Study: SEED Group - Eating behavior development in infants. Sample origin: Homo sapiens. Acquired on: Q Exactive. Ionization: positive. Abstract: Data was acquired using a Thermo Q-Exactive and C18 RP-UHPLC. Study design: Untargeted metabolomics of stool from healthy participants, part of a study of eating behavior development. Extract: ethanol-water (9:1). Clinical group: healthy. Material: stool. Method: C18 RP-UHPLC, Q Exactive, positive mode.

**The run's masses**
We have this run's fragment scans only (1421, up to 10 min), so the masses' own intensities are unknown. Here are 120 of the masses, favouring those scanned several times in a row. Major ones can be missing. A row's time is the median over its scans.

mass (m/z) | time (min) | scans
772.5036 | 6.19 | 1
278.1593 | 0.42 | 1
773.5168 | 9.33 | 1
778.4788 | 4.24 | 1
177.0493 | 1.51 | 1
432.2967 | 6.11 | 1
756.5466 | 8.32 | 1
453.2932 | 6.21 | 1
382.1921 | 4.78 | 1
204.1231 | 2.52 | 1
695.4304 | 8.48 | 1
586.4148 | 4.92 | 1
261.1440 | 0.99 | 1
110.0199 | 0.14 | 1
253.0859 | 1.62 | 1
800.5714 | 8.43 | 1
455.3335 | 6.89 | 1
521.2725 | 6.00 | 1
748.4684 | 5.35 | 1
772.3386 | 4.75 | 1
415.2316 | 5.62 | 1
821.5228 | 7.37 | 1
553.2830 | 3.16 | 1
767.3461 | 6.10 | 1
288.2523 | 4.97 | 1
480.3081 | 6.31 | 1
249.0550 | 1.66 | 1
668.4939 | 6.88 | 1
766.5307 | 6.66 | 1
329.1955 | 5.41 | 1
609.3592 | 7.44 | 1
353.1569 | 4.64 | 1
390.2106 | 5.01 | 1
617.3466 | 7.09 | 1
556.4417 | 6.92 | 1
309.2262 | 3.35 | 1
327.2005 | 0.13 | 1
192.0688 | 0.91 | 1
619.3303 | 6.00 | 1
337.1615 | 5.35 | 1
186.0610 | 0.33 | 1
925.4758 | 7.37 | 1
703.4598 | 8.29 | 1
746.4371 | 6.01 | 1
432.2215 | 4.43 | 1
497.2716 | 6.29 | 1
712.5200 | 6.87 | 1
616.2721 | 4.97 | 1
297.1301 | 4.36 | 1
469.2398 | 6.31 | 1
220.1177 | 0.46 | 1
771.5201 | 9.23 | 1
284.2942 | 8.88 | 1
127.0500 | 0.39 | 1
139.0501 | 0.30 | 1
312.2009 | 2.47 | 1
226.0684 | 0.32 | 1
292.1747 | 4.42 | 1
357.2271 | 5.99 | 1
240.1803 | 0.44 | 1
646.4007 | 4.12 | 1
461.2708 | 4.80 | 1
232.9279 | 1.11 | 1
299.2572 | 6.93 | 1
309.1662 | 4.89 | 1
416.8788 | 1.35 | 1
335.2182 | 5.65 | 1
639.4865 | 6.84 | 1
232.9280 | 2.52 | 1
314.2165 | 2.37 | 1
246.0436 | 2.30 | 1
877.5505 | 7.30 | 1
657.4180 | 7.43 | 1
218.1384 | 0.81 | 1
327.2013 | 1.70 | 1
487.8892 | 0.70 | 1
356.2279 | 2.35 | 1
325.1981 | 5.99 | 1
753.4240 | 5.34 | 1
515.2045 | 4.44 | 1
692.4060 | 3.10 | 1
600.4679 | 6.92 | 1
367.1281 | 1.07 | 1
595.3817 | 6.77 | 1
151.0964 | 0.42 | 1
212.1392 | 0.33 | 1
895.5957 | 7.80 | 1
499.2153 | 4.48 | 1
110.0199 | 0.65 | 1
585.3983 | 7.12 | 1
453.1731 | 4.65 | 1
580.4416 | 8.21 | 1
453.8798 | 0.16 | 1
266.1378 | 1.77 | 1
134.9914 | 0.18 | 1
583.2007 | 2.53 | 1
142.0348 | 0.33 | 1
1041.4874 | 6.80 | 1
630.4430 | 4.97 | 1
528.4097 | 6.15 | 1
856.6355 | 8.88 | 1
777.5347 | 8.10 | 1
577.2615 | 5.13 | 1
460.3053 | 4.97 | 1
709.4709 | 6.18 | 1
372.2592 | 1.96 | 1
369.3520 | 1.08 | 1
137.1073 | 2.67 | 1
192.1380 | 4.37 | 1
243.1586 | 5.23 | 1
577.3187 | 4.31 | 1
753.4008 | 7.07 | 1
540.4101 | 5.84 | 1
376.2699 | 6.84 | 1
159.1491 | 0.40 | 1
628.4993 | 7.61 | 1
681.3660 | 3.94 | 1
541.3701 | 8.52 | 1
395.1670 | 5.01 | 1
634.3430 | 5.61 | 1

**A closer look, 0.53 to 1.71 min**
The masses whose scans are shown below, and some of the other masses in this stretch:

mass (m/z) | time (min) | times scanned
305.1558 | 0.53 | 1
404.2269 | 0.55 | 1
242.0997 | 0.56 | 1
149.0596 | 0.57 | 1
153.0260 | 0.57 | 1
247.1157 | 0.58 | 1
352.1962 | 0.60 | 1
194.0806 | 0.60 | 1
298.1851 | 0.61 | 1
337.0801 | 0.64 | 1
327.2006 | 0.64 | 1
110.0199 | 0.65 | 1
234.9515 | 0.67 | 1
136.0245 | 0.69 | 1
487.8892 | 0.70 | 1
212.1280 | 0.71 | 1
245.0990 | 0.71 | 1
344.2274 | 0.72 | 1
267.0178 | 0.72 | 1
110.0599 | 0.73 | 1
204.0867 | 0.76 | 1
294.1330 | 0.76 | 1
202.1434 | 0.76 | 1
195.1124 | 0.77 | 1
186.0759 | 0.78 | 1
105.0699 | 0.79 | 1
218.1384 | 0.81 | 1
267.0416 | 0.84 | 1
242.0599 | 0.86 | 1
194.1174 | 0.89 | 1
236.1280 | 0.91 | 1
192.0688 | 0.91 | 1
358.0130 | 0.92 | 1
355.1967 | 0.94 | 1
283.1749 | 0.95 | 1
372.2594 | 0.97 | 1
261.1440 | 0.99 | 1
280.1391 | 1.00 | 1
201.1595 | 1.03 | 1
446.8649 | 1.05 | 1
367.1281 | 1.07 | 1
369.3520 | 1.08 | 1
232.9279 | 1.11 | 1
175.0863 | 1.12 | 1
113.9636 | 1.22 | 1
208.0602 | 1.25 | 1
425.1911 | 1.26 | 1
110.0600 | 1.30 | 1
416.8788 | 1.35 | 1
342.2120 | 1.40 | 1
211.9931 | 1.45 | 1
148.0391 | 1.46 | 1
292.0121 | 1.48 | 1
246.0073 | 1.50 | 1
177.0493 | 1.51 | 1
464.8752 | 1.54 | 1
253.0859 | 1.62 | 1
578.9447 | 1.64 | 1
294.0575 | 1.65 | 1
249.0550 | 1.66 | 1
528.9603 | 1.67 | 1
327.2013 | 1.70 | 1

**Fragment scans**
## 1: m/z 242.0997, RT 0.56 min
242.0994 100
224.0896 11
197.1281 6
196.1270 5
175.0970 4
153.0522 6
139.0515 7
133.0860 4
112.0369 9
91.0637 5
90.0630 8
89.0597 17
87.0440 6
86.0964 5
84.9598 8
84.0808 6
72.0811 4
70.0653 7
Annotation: Ion C9H17NNaO5+, likely [M+Na]+ of C9H17NO5; structure open.
Peak assignments:
- 70.0653 = C4H8N+
- 72.0811 = C4H10N+
- 84.0808 = C5H10N+
- 86.0964 = C5H12N+
- 87.0440 = C4H7O2+
- 89.0597 = C4H9O2+
- 112.0369 = C3H7NNaO2+
- 153.0522 = C6H10NaO3+
- 175.0970 = C8H15O4+
- 224.0896 = C9H15NNaO4+
- 242.0994 = C9H17NNaO5+ (precursor)
Chance of each structure for C9H17NO5 [M+Na]+:
- pantothenic acid, CC(C)(CO)C(O)C(=O)NCCC(=O)O (0.28)
- other (0.72)

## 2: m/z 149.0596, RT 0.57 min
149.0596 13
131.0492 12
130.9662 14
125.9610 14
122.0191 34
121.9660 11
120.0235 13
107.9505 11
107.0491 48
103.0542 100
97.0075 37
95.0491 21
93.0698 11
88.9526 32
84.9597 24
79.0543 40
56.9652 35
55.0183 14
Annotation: The ion is C9H9O2+.
Peak assignments:
- 55.0183 = C3H3O+
- 79.0543 = C6H7+
- 93.0698 = C7H9+
- 95.0491 = C6H7O+
- 103.0542 = C8H7+
- 107.0491 = C7H7O+
- 131.0492 = C9H7O+
- 149.0596 = C9H9O2+ (precursor)

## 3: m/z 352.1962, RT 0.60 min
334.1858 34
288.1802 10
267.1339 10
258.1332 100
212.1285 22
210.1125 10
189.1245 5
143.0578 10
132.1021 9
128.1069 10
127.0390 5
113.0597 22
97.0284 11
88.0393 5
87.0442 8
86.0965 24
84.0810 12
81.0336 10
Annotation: Ion C15H30NO8+, likely [M+H]+ of C15H29NO8; structure open. Class: Carboxylic acids and derivatives.
Peak assignments:
- 81.0336 = C5H5O+
- 84.0810 = C5H10N+
- 86.0965 = C5H12N+
- 87.0442 = C4H7O2+
- 88.0393 = C3H6NO2+
- 97.0284 = C5H5O2+
- 113.0597 = C6H9O2+
- 127.0390 = C6H7O3+
- 128.1069 = C7H14NO+
- 132.1021 = C6H14NO2+
- 258.1332 = C12H20NO5+
- 288.1802 = C14H26NO5+
- 334.1858 = C15H28NO7+

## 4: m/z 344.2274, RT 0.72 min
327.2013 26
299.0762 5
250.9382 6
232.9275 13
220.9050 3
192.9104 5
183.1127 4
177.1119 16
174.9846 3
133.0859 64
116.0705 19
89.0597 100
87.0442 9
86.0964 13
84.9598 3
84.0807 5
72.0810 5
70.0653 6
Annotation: [M+NH4]+ of C14H30O8: heptaethylene glycol, OCCOCCOCCOCCOCCOCCOCCO. Class: Organooxygen compounds.
Peak assignments:
- 87.0442 = C4H7O2+
- 89.0597 = C4H9O2+ from *CCOCCO
- 177.1119 = C8H17O4+ from *CCOCCOCCOCCO
- 327.2013 = C14H31O8+
Chance of each structure for C14H30O8 [M+NH4]+:
- heptaethylene glycol, OCCOCCOCCOCCOCCOCCOCCO (0.91)
- other (0.09)

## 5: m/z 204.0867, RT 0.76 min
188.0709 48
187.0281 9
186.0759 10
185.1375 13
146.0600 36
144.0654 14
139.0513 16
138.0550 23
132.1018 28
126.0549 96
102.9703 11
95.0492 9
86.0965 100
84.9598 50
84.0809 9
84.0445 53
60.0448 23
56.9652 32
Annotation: The ion is C8H14NO5+.
Peak assignments:
- 60.0448 = C2H6NO+
- 84.0445 = C4H6NO+
- 84.0809 = C5H10N+
- 86.0965 = C5H12N+
- 95.0492 = C6H7O+
- 126.0549 = C6H8NO2+
- 132.1018 = C6H14NO2+
- 138.0550 = C7H8NO2+
- 144.0654 = C6H10NO3+
- 186.0759 = C8H12NO4+

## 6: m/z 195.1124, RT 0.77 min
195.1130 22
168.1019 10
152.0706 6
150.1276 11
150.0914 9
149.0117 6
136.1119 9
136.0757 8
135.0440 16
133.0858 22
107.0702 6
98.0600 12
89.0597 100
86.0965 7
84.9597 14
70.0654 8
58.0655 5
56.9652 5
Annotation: Best ion formula, uncertain: C10H15N2O2+.
Peak assignments:
- 58.0655 = C3H8N+
- 70.0654 = C4H8N+
- 86.0965 = C5H12N+
- 98.0600 = C5H8NO+
- 135.0440 = C8H7O2+
- 136.0757 = C8H10NO+
- 136.1119 = C9H14N+
- 150.0914 = C9H12NO+
- 152.0706 = C8H10NO2+
- 168.1019 = C9H14NO2+
- 195.1130 = C10H15N2O2+ (precursor)
Chance of each structure for C10H14N2O2 [M+H]+:
- O=C1C2CCCN2C(=O)C2CCCN12 (0.20)
- other (0.80)

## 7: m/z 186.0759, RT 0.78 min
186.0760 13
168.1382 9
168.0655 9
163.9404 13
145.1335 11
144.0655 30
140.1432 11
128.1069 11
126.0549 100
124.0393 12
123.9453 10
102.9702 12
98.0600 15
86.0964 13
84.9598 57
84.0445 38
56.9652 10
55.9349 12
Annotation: The ion is C8H12NO4+.
Peak assignments:
- 84.0445 = C4H6NO+
- 86.0964 = C5H12N+
- 98.0600 = C5H8NO+
- 124.0393 = C6H6NO2+
- 126.0549 = C6H8NO2+
- 144.0655 = C6H10NO3+
- 168.0655 = C8H10NO3+
- 186.0760 = C8H12NO4+ (precursor)
Chance of each structure for C8H13NO5 [M+H-H2O]+:
- CC(=O)NC1C2OCC(O2)C(O)C1O (0.17)
- other (0.83)

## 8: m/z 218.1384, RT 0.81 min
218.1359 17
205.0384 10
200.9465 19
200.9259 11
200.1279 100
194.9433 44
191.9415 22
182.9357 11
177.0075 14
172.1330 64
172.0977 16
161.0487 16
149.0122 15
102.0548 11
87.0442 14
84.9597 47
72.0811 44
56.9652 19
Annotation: The ion is C10H20NO4+.
Peak assignments:
- 72.0811 = C4H10N+
- 87.0442 = C4H7O2+
- 102.0548 = C4H8NO2+
- 172.0977 = C8H14NO3+
- 172.1330 = C9H18NO2+
- 200.1279 = C10H18NO3+

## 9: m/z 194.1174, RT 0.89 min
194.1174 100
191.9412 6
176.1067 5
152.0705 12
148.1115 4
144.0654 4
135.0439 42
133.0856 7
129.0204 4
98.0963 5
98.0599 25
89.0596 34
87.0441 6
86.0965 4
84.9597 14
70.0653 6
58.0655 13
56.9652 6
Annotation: The ion is C11H16NO2+.
Peak assignments:
- 58.0655 = C3H8N+
- 70.0653 = C4H8N+
- 86.0965 = C5H12N+
- 87.0441 = C4H7O2+
- 98.0599 = C5H8NO+
- 98.0963 = C6H12N+
- 135.0439 = C8H7O2+
- 148.1115 = C10H14N+
- 152.0705 = C8H10NO2+
- 176.1067 = C11H14NO+
- 194.1174 = C11H16NO2+ (precursor)
Chance of each structure for C11H16NO2 [M]+:
- C[N+](C)(C)CC(=O)c1ccc(O)cc1 (in silico) (0.06)
- (4-carboxyphenyl)methyl-trimethylazanium, C[N+](C)(C)Cc1ccc(C(=O)O)cc1 (0.04)
- other (0.90)

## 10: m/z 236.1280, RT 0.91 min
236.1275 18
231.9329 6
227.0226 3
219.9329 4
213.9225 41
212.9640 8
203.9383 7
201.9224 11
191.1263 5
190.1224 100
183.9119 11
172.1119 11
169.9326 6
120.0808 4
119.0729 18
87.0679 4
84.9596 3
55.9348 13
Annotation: Ion C13H18NO3+, likely [M+H]+ of C13H17NO3; structure open. Class: Carboxylic acids and derivatives.
Peak assignments:
- 119.0729 = C8H9N+•
- 172.1119 = C12H14N+
- 190.1224 = C12H16NO+
- 236.1275 = C13H18NO3+ (precursor)
Chance of each structure for C13H17NO3 [M+H]+:
- CC(=O)C(C)NC(Cc1ccccc1)C(=O)O (in silico) (0.11)
- other (0.89)

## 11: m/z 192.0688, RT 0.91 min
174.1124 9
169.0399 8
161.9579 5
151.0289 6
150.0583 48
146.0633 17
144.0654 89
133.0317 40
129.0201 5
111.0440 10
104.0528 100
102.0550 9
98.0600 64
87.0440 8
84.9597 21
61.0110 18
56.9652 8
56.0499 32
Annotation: [M+H]+, C7H13NO3S, C(CC(N=C(C)O)C(=O)O)SC, N-acetyl-dl-methionine [level 2] The isomer CCCC(=O)NC(CS)C(=O)O fits about as well. Compound class: Organic acids and derivatives > Carboxylic acids and derivatives.
Peak assignments:
- 56.0499 = C3H6N+
- 61.0110 = C2H5S+
- 98.0600 = C5H8NO+
- 102.0550 = C4H8NO2+
- 104.0528 = C4H10NS+
- 133.0317 = C5H9O2S+
- 144.0654 = C6H10NO3+
- 146.0633 = C6H12NOS+
- 150.0583 = C5H12NO2S+

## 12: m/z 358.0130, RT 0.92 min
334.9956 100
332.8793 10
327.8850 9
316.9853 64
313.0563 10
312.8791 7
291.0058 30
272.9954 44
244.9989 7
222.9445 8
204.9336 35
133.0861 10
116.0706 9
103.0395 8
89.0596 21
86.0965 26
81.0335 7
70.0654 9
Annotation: By mass alone: 116.0706 C5H10NO2+, 103.0395 C4H7O3+, 89.0596 C4H9O2+, 86.0965 C5H12N+, 81.0335 C5H5O+, 70.0654 C4H8N+.

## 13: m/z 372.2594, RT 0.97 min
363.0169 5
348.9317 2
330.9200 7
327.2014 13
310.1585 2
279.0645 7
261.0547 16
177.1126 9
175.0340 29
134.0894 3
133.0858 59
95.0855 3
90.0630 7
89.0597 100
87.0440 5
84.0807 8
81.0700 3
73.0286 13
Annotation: Ion C16H38NO8+, likely [M+NH4]+ of C16H34O8; structure open. Class: Organooxygen compounds.
Peak assignments:
- 73.0286 = C3H5O2+
- 87.0440 = C4H7O2+
- 89.0597 = C4H9O2+
- 177.1126 = C8H17O4+
- 327.2014 = C14H31O8+

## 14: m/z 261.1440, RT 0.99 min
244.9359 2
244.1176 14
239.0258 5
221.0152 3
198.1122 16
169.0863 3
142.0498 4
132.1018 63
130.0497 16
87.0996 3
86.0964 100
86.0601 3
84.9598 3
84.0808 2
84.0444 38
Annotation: Neutral formula C11H20N2O5 ([M+H]+); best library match gamma-Glutamylleucine, SMILES CC(C)CC(NC(=O)CCC(N)C(=O)O)C(=O)O. A positional isomer or stereoisomer could give the same spectrum. Class: Organic acids and derivatives / Carboxylic acids and derivatives.
Peak assignments:
- 84.0444 = C4H6NO+
- 86.0601 = C4H8NO+
- 86.0964 = C5H12N+
- 130.0497 = C5H8NO3+
- 132.1018 = C6H14NO2+
- 142.0498 = C6H8NO3+
- 169.0863 = C9H13O3+
- 198.1122 = C10H16NO3+
- 244.1176 = C11H18NO5+

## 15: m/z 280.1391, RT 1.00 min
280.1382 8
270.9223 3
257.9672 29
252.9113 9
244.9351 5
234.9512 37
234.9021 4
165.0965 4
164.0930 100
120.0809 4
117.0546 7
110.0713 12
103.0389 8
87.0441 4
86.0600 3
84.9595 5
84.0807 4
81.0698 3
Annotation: By mass alone: 164.0930 C7H10N5+, 117.0546 C5H9O3+, 110.0713 C5H8N3+, 103.0389 C4H7O3+.

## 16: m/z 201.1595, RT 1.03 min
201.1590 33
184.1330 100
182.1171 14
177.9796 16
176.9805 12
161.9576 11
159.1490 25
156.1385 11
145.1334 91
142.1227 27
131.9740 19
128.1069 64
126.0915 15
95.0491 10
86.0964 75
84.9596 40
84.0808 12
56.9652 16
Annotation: Ion C10H21N2O2+, likely [M+H]+ of C10H20N2O2; structure open. Class: Carboxylic acids and derivatives.
Peak assignments:
- 84.0808 = C5H10N+
- 86.0964 = C5H12N+
- 95.0491 = C6H7O+
- 126.0915 = C7H12NO+
- 128.1069 = C7H14NO+
- 142.1227 = C8H16NO+
- 145.1334 = C7H17N2O+
- 156.1385 = C9H18NO+
- 159.1490 = C8H19N2O+
- 184.1330 = C10H18NO2+
- 201.1590 = C10H21N2O2+ (precursor)
Chance of each structure for C10H20N2O2 [M+H]+:
- CCC(=O)NCCCCCNC(C)=O (in silico) (0.11)
- other (0.89)

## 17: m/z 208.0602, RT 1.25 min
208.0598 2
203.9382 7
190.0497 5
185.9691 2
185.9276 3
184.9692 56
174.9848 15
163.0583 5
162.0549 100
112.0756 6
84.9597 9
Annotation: Ion C10H10NO4+, likely [M+H]+ of C10H9NO4; structure open.
Peak assignments:
- 162.0549 = C9H8NO2+
- 190.0497 = C10H8NO3+
- 208.0598 = C10H10NO4+ (precursor)
Chance of each structure for C10H9NO4 [M+H]+:
- 2-(6-hydroxy-2-oxo-1,3-dihydroindol-3-yl)acetic acid, O=C(O)CC1C(=O)Nc2cc(O)ccc21 (0.15)
- 2-(5-hydroxy-2-oxo-1,3-dihydroindol-3-yl)acetic acid, O=C(O)CC1C(=O)Nc2ccc(O)cc21 (in silico) (0.07)
- 2-(7-hydroxy-2-oxo-1,3-dihydroindol-3-yl)acetic acid, O=C(O)CC1C(=O)Nc2c(O)cccc21 (0.04)
- other (0.74)

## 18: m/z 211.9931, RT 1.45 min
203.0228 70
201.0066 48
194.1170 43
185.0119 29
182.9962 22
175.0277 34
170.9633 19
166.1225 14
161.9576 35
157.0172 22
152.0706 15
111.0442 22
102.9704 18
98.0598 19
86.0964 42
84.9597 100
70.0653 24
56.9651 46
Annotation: No confident match or formula.

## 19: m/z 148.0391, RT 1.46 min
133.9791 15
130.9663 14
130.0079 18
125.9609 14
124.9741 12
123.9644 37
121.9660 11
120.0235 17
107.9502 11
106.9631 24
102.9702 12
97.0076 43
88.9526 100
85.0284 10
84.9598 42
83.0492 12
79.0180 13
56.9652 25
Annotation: Best ion formula, uncertain: C8H6NO2+. The call may need more than this one scan. Much of the strong signal is not assigned to this ion.

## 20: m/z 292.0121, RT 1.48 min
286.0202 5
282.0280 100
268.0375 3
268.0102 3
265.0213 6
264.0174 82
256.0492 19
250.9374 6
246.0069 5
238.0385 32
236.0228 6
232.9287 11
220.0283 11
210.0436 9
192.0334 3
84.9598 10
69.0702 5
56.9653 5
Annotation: Reads as metal adduct ion.

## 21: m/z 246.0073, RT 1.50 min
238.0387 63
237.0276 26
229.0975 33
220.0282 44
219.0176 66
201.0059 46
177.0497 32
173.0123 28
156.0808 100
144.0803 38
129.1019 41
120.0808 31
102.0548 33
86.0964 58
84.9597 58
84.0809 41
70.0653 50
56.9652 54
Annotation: Likely calcium adduct ion: CaC10H8NO4+.

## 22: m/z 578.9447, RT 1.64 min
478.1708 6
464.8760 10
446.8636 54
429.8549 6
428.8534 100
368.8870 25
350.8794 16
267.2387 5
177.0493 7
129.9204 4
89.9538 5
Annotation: Reads as inorganic or metal-containing ion.

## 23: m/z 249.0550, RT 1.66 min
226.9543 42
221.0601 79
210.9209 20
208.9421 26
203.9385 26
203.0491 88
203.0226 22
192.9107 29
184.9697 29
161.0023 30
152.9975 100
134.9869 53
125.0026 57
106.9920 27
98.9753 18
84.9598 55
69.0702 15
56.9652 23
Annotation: Likely calcium adduct ion: CaC10H13N2O3+.

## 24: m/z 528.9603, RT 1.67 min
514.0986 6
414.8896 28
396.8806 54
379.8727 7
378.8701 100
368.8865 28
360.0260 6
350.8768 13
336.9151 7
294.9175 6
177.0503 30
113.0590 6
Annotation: Reads as inorganic or metal-containing ion.

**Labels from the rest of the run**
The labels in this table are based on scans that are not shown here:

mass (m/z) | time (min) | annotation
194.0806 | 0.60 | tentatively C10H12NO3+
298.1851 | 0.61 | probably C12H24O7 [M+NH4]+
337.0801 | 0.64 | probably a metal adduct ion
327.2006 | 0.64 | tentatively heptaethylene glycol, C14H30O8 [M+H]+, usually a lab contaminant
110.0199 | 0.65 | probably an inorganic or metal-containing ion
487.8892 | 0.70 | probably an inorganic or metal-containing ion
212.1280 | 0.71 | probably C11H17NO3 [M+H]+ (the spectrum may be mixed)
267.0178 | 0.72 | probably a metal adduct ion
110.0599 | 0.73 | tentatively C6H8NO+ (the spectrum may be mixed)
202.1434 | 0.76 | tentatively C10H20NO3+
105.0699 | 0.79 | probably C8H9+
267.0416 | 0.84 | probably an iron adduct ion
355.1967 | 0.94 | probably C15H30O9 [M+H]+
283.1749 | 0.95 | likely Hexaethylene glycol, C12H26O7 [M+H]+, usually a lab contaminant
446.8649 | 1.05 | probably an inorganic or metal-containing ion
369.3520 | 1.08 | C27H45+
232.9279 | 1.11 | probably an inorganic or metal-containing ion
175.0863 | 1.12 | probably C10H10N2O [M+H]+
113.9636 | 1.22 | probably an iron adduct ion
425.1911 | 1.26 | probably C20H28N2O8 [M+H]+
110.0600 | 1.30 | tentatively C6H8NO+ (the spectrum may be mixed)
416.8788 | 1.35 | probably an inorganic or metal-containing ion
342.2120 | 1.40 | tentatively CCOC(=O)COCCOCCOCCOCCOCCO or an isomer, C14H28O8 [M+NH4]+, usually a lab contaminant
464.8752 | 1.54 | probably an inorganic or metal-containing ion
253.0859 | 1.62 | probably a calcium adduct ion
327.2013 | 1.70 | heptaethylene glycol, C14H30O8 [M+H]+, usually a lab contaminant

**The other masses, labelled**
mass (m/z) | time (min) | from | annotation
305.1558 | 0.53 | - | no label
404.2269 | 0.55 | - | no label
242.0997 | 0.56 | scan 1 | probably C9H17NO5 [M+Na]+
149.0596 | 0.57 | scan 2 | C9H9O2+
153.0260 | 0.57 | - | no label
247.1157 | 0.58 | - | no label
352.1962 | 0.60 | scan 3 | probably C15H29NO8 [M+H]+
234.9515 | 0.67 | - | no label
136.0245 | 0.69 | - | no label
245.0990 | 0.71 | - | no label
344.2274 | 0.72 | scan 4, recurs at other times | heptaethylene glycol, C14H30O8 [M+NH4]+, usually a lab contaminant (perhaps background, or a peak's tail)
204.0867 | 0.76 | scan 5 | C8H14NO5+
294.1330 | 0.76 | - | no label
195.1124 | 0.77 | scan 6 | tentatively C10H15N2O2+
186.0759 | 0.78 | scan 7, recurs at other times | C8H12NO4+ (perhaps background, or a peak's tail)
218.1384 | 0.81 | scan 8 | C10H20NO4+
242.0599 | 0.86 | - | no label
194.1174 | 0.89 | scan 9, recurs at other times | C11H16NO2+ (perhaps background, or a peak's tail)
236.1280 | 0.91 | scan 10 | probably C13H17NO3 [M+H]+
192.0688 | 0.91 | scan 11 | putatively N-acetyl-dl-methionine or an isomer, C7H13NO3S [M+H]+
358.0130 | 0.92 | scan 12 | no label
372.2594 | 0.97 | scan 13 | probably C16H34O8 [M+NH4]+
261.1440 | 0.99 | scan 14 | putatively gamma-Glutamylleucine or an isomer, C11H20N2O5 [M+H]+
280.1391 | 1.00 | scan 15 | no label
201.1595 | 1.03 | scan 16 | probably C10H20N2O2 [M+H]+
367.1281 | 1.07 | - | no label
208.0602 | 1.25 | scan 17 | probably C10H9NO4 [M+H]+
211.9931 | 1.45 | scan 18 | no label
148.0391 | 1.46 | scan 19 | tentatively C8H6NO2+ (the spectrum may be mixed)
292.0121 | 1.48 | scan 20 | probably a metal adduct ion
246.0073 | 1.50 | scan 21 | probably a calcium adduct ion
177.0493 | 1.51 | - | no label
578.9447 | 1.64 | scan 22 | probably an inorganic or metal-containing ion
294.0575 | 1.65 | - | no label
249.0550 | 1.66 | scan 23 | probably a calcium adduct ion
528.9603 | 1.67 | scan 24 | probably an inorganic or metal-containing ion